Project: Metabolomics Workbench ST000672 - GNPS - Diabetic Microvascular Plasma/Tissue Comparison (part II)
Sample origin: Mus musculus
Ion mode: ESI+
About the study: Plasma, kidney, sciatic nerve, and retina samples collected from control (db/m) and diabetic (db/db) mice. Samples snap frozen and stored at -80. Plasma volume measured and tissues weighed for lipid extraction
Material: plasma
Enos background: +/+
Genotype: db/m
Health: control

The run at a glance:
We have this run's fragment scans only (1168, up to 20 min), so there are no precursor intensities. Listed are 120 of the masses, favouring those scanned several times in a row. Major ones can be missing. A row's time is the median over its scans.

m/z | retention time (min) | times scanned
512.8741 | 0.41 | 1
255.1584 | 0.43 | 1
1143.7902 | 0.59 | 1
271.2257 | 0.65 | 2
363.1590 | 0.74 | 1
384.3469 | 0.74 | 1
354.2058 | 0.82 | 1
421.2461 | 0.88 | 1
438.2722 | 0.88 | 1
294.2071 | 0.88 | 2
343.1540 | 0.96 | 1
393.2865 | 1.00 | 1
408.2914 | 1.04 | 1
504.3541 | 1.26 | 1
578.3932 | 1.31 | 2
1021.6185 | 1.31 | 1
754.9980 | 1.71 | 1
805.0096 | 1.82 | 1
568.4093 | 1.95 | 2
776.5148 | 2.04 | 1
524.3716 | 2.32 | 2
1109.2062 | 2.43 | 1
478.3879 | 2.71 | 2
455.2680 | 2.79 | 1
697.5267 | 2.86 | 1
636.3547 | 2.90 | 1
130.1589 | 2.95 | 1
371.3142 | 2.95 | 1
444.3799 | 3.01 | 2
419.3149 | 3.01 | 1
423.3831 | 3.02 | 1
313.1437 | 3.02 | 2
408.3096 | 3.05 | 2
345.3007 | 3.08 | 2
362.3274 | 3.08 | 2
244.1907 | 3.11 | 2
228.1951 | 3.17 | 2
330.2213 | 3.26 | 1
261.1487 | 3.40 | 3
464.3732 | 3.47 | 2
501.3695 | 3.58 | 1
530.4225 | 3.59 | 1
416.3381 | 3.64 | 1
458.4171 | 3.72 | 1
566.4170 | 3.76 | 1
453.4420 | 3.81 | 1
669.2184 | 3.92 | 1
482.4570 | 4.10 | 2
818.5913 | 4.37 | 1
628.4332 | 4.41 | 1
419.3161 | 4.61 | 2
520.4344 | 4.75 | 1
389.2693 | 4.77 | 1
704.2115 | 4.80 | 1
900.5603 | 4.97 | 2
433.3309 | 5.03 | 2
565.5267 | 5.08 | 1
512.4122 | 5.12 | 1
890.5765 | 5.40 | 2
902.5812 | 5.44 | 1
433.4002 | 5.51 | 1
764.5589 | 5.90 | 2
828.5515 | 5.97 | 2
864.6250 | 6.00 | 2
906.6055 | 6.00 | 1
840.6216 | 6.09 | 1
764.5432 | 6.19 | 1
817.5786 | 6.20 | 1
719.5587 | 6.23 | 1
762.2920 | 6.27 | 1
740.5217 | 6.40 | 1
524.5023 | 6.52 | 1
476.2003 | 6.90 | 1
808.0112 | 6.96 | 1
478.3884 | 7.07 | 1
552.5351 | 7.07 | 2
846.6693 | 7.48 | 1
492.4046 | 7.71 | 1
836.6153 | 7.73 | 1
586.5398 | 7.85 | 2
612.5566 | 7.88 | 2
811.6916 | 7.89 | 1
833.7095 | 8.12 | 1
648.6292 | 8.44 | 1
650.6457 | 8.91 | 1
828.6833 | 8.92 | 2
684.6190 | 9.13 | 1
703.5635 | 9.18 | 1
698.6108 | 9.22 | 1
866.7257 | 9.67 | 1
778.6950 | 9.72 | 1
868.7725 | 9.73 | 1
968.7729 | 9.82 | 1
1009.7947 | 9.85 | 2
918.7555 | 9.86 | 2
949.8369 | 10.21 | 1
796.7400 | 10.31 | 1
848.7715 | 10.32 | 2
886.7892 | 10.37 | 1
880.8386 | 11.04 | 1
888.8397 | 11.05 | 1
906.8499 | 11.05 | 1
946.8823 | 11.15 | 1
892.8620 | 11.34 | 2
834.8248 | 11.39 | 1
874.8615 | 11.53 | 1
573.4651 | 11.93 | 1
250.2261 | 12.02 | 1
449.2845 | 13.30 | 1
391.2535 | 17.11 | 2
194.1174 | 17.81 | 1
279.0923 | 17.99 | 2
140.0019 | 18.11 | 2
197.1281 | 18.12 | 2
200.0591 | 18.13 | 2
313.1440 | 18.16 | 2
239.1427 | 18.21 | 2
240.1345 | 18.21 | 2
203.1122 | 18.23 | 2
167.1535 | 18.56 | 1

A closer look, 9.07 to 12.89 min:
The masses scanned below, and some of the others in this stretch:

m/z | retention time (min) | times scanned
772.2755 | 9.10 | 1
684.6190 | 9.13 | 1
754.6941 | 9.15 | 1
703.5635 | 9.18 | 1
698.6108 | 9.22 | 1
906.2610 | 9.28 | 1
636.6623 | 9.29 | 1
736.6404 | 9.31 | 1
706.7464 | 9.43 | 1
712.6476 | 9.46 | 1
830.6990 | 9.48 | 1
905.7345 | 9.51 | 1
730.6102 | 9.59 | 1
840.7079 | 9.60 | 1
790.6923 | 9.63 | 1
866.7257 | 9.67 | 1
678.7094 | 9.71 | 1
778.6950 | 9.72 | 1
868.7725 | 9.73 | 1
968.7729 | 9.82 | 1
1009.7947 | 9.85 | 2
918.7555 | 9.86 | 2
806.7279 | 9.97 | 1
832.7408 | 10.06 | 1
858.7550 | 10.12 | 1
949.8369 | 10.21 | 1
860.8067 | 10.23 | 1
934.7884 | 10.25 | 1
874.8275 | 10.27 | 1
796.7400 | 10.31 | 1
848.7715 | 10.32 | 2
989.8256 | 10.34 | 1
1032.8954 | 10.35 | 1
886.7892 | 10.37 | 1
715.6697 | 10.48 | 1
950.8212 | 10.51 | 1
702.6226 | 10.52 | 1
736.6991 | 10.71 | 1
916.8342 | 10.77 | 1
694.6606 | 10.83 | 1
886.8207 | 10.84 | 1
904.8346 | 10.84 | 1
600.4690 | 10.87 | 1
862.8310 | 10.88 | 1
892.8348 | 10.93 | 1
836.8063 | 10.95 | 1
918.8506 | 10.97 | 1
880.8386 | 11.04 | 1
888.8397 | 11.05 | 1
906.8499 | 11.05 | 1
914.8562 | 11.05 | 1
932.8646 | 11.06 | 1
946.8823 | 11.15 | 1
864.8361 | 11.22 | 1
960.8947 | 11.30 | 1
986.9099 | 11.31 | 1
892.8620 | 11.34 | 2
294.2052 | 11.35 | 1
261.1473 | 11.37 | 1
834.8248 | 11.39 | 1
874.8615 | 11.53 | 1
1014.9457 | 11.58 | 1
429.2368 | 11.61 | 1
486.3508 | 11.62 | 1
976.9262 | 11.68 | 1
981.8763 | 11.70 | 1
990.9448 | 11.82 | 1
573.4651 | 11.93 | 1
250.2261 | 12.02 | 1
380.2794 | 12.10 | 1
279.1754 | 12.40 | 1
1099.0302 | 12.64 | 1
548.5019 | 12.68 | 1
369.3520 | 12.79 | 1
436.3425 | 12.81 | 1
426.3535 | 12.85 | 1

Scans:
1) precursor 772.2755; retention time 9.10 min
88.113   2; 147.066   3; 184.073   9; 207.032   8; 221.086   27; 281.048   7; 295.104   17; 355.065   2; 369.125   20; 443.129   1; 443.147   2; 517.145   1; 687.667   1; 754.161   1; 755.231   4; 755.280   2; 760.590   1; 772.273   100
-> Likely siloxane background ion.

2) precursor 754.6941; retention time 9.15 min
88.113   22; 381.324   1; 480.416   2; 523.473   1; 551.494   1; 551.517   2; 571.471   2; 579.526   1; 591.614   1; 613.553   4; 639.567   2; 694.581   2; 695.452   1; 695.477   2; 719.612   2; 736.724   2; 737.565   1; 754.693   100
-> Tentative composition C46H92NO6+.

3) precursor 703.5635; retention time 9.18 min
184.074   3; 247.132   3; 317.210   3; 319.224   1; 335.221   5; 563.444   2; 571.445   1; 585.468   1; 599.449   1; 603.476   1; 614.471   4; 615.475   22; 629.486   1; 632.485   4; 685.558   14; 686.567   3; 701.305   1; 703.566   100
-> Probably CE 18:2;O2, C45H76O4, as [M+Na]+. This ion alone may not settle the call.

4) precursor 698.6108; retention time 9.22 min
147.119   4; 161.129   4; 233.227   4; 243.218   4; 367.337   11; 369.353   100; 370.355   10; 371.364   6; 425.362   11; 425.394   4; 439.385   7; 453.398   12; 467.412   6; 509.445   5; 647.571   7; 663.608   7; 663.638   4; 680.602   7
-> Comes out with scan 3, and the two masses fit one molecule, C45H76O4, as [M+Na]+ there and [M+NH4]+ here. So this ion is probably C45H80NO4+.

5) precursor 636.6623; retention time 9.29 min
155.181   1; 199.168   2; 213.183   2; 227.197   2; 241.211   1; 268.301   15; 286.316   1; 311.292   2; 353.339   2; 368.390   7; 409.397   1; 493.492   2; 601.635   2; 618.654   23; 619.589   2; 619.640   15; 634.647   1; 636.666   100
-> Neutral losses: H2O to 618.654. Ion formula C42H86NO2+; adduct and structure open. A better scan would help confirm this.
Ranked candidates for C42H85NO2 [M+H]+: N-[(2S,3R)-3-hydroxyoctadecan-2-yl]tetracosanamide, CCCCCCCCCCCCCCCCCCCCCCCC(=O)NC(C)C(O)CCCCCCCCCCCCCCC 6%; N-(1-hydroxyoctadecan-2-yl)tetracosanamide, CCCCCCCCCCCCCCCCCCCCCCCC(=O)NC(CO)CCCCCCCCCCCCCCCC 6%; something else 88%

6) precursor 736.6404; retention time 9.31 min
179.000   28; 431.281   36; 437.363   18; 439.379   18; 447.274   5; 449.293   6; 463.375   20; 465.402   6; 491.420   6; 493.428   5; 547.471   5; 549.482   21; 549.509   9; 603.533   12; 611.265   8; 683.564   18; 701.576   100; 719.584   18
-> Tentative composition C45H86NO6+. A better scan would help confirm this.

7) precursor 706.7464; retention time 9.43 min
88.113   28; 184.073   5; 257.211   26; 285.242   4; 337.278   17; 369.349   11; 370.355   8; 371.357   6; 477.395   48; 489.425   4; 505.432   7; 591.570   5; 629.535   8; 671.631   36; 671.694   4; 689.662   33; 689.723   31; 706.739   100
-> Neutral losses: NH3 to 689.723. Fragments with one fitting formula: 88.113 C5H14N+. Formula: undetermined. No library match.

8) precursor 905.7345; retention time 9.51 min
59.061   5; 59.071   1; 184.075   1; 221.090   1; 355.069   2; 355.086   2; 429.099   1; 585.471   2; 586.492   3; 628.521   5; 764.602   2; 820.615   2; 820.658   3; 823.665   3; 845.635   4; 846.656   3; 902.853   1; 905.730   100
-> Tentative composition C57H97N2O6+. This ion alone may not settle the call.

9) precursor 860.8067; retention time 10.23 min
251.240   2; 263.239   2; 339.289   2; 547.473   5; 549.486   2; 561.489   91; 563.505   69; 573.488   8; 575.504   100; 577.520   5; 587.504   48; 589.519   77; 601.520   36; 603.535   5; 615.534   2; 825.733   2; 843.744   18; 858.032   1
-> Tentative composition C55H106NO5+.

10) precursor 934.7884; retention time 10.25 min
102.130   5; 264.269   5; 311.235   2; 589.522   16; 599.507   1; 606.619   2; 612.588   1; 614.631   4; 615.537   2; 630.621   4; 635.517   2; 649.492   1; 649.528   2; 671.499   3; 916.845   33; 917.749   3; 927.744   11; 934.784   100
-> Ion formula C60H104NO6+; adduct and structure open.

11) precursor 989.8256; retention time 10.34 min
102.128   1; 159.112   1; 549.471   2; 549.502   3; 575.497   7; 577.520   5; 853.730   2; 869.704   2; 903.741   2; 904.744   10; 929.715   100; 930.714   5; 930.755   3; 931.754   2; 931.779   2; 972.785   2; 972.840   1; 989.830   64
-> Tentative composition C63H109N2O6+. This ion alone may not settle the call. Much of the strong signal is not assigned to this ion.

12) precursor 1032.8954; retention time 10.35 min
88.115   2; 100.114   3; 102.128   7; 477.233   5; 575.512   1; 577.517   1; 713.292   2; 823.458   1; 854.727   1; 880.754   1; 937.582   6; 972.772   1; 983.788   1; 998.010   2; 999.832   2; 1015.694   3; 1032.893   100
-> Tentative composition C67H118NO6+.

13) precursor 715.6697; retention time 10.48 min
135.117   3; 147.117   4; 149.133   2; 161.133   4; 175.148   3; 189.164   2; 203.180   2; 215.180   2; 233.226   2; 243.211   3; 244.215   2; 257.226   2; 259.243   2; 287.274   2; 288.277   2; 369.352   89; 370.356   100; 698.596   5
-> Candidate ion formulas, none certain: C46H87N2O3+ 0.10. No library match.

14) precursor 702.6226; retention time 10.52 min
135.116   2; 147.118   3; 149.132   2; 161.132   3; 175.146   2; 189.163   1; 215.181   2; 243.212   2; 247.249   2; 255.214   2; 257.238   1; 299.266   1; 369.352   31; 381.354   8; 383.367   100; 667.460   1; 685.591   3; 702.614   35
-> [M+NH4]+ of C48H76O2; a weak lead is SE 28:1/20:5, CCC=CCC=CCC=CCC=CCC=CCCCC(=O)OC1CCC2(C)C(=CCC3C2CCC2(C)C(C(C)CCC(C)C(C)C)CCC32)C1 or something close to it.

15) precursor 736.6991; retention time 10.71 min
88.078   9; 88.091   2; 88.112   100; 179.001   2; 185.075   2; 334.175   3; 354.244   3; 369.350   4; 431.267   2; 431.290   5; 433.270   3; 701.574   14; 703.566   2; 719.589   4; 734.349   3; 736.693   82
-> Fragments with one fitting formula: 88.112 C5H14N+. Candidate ion formulas, none certain: C50H90NO2+ 0.49. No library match.

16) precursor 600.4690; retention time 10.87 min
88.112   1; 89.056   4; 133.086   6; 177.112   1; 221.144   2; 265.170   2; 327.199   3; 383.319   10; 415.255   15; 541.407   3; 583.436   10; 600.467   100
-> Tentative composition C30H66NO10+. The call may need more than this one scan.

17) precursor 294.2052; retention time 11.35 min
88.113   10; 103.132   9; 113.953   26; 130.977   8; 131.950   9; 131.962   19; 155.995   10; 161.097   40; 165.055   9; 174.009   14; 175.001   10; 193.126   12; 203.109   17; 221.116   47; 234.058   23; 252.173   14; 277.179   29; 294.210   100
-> Neutral losses: NH3 to 277.179. Fragments with one fitting formula: 88.113 C5H14N+. Formula: undetermined. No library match.

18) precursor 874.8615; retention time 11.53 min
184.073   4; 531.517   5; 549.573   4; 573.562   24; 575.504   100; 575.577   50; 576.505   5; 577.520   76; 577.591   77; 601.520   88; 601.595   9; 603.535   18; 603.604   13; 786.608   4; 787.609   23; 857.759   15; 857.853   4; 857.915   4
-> Tentative composition C57H112NO4+. This ion alone may not settle the call.

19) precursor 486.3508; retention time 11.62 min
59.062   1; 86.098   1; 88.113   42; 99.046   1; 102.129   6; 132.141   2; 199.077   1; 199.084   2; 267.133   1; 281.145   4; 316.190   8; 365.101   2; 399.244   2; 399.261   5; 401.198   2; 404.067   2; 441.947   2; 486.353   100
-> Fragments with one fitting formula: 102.129 C6H16N+, 88.113 C5H14N+. Formula: undetermined. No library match.

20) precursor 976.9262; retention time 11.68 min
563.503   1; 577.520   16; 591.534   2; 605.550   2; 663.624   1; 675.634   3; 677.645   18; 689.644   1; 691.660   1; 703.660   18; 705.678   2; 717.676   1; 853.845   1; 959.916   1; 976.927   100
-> Lipid: TG 59:1 (C62H118O6, [M+NH4]+).

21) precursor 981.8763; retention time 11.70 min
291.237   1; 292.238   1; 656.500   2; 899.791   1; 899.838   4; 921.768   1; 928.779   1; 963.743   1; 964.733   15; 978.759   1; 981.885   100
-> Elutes with scan 20, and together they fit one molecule, C62H118O6, as [M+NH4]+ there and [M+Na]+ here. So this ion is probably C62H118NaO6+.

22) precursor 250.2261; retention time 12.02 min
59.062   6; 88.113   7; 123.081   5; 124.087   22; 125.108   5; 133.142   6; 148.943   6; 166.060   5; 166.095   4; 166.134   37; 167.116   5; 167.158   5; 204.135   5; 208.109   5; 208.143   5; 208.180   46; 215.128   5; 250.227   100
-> Neutral losses: C3H6 to 208.180. Fragments with one fitting formula: 166.134 C9H16N3+, 88.113 C5H14N+. Formula: undetermined. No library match.

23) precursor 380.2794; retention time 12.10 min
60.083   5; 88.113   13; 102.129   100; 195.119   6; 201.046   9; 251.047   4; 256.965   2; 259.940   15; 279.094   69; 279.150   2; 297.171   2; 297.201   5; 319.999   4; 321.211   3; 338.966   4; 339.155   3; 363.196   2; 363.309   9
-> Fragments with one fitting formula: 102.129 C6H16N+, 88.113 C5H14N+. Formula: undetermined. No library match.

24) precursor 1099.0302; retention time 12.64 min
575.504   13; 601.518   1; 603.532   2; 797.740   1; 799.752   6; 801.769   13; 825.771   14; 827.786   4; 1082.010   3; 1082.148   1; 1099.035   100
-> Neutral losses: NH3 to 1082.010. Tentative composition C71H136NO6+.

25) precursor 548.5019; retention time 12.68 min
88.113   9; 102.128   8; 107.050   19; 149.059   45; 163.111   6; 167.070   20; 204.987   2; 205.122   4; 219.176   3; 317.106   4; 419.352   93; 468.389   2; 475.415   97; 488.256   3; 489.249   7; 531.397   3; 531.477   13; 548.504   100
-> Neutral losses: NH3 to 531.477. [M+NH4]+ of C35H62O3; probably Irganox 1076, CCCCCCCCCCCCCCCCCCOC(=O)CCc1cc(C(C)(C)C)c(O)c(C(C)(C)C)c1 or a near isomer.
Ranked candidates for C35H62O3 [M+NH4]+: Irganox 1076, CCCCCCCCCCCCCCCCCCOC(=O)CCc1cc(C(C)(C)C)c(O)c(C(C)(C)C)c1 38%; octadecyl 3-(2,3-ditert-butyl-4-hydroxyphenyl)propanoate, CCCCCCCCCCCCCCCCCCOC(=O)CCc1ccc(O)c(C(C)(C)C)c1C(C)(C)C 3%; something else 59%

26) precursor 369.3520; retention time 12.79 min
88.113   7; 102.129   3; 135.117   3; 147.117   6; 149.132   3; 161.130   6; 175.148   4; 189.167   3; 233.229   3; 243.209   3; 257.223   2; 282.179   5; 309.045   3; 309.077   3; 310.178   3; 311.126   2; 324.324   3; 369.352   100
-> Tentative composition C27H45+. Possibly formed in the source.

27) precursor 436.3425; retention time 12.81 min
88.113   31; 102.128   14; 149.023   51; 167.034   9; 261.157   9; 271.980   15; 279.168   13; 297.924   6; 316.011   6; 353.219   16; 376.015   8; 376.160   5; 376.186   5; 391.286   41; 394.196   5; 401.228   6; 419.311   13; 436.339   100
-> Neutral losses: C2H7N to 391.286. Fragments with one fitting formula: 102.128 C6H16N+. Formula: undetermined. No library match.

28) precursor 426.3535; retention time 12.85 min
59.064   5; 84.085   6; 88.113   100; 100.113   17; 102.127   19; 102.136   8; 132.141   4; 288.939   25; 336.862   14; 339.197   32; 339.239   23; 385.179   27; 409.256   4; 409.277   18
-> Fragments with one fitting formula: 100.113 C6H14N+, 88.113 C5H14N+. Formula: undetermined. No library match.

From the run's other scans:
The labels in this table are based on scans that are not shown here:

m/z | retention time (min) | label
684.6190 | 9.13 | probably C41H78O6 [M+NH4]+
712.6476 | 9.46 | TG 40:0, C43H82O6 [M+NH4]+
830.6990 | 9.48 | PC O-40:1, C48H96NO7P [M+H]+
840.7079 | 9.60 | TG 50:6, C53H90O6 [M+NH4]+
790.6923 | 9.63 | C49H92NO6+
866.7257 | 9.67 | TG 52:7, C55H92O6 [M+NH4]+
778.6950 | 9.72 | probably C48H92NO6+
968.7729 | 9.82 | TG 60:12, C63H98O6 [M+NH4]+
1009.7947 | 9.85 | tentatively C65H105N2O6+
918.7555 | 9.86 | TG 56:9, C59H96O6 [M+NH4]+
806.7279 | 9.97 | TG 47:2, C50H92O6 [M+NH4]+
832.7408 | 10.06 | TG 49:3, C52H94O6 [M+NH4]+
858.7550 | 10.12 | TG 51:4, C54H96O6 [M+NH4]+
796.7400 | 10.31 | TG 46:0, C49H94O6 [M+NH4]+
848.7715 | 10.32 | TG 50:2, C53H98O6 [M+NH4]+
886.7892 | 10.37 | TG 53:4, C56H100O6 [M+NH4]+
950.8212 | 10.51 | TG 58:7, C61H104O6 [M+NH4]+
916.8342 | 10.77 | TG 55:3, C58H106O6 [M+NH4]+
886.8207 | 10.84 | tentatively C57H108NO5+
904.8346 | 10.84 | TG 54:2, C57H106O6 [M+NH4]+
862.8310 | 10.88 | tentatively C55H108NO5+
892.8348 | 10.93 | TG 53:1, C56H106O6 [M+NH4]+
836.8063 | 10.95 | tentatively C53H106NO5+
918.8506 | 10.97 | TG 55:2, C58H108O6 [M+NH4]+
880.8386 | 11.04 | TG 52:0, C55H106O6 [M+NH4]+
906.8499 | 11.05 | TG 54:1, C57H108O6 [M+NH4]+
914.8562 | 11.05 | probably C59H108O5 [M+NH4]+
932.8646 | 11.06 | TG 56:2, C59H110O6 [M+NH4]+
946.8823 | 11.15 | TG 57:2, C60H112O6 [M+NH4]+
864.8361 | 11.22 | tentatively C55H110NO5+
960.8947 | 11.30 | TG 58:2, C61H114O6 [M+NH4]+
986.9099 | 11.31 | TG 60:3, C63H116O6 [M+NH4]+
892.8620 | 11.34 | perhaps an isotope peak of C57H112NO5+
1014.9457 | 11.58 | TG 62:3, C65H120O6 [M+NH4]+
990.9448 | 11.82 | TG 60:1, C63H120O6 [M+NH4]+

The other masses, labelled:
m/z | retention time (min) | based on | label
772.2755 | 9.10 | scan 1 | probably a siloxane background ion
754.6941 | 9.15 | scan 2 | tentatively C46H92NO6+
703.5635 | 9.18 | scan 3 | likely CE 18:2;O2, C45H76O4 [M+Na]+
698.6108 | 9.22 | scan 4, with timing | probably [M+NH4]+ of the molecule that gives 703.5635 (likely CE 18:2;O2)
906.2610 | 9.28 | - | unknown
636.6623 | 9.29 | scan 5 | probably C42H86NO2+
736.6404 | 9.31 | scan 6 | tentatively C45H86NO6+
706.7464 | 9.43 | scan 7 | unknown
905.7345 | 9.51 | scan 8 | tentatively C57H97N2O6+
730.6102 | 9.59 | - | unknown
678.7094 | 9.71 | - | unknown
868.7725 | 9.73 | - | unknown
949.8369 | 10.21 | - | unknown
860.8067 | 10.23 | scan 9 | tentatively C55H106NO5+
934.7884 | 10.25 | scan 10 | probably C60H104NO6+
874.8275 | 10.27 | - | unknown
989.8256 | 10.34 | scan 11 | tentatively C63H109N2O6+ (the spectrum may be mixed)
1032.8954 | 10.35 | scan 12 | tentatively C67H118NO6+
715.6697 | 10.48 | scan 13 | unknown
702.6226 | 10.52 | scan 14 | tentatively SE 28:1/20:5 or an isomer, C48H76O2 [M+NH4]+
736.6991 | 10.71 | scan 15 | unknown
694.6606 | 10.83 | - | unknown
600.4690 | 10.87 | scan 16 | tentatively C30H66NO10+
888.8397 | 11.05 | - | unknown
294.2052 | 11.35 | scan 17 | unknown
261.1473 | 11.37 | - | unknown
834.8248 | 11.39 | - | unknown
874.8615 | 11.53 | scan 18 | tentatively C57H112NO4+
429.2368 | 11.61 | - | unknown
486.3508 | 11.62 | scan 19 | unknown
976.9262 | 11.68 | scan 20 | TG 59:1, C62H118O6 [M+NH4]+
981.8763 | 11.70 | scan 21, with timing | probably [M+Na]+ of the molecule that gives 976.9262 (TG 59:1)
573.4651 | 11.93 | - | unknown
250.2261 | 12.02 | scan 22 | unknown
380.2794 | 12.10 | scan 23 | unknown
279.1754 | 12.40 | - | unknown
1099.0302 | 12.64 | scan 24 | tentatively C71H136NO6+
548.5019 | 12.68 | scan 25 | likely Irganox 1076 or an isomer, C35H62O3 [M+NH4]+, usually a lab contaminant
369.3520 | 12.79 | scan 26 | tentatively C27H45+
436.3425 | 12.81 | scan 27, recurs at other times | unknown (perhaps background, or a peak's tail)
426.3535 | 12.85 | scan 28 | unknown

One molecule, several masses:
- At 9.18 min, 2 masses probably come from one molecule, likely CE 18:2;O2 (C45H76O4): 703.5635 [M+Na]+ and 698.6108 [M+NH4]+.
- At 11.68 min, 2 masses probably come from one molecule, TG 59:1 (C62H118O6): 976.9262 [M+NH4]+ and 981.8763 [M+Na]+.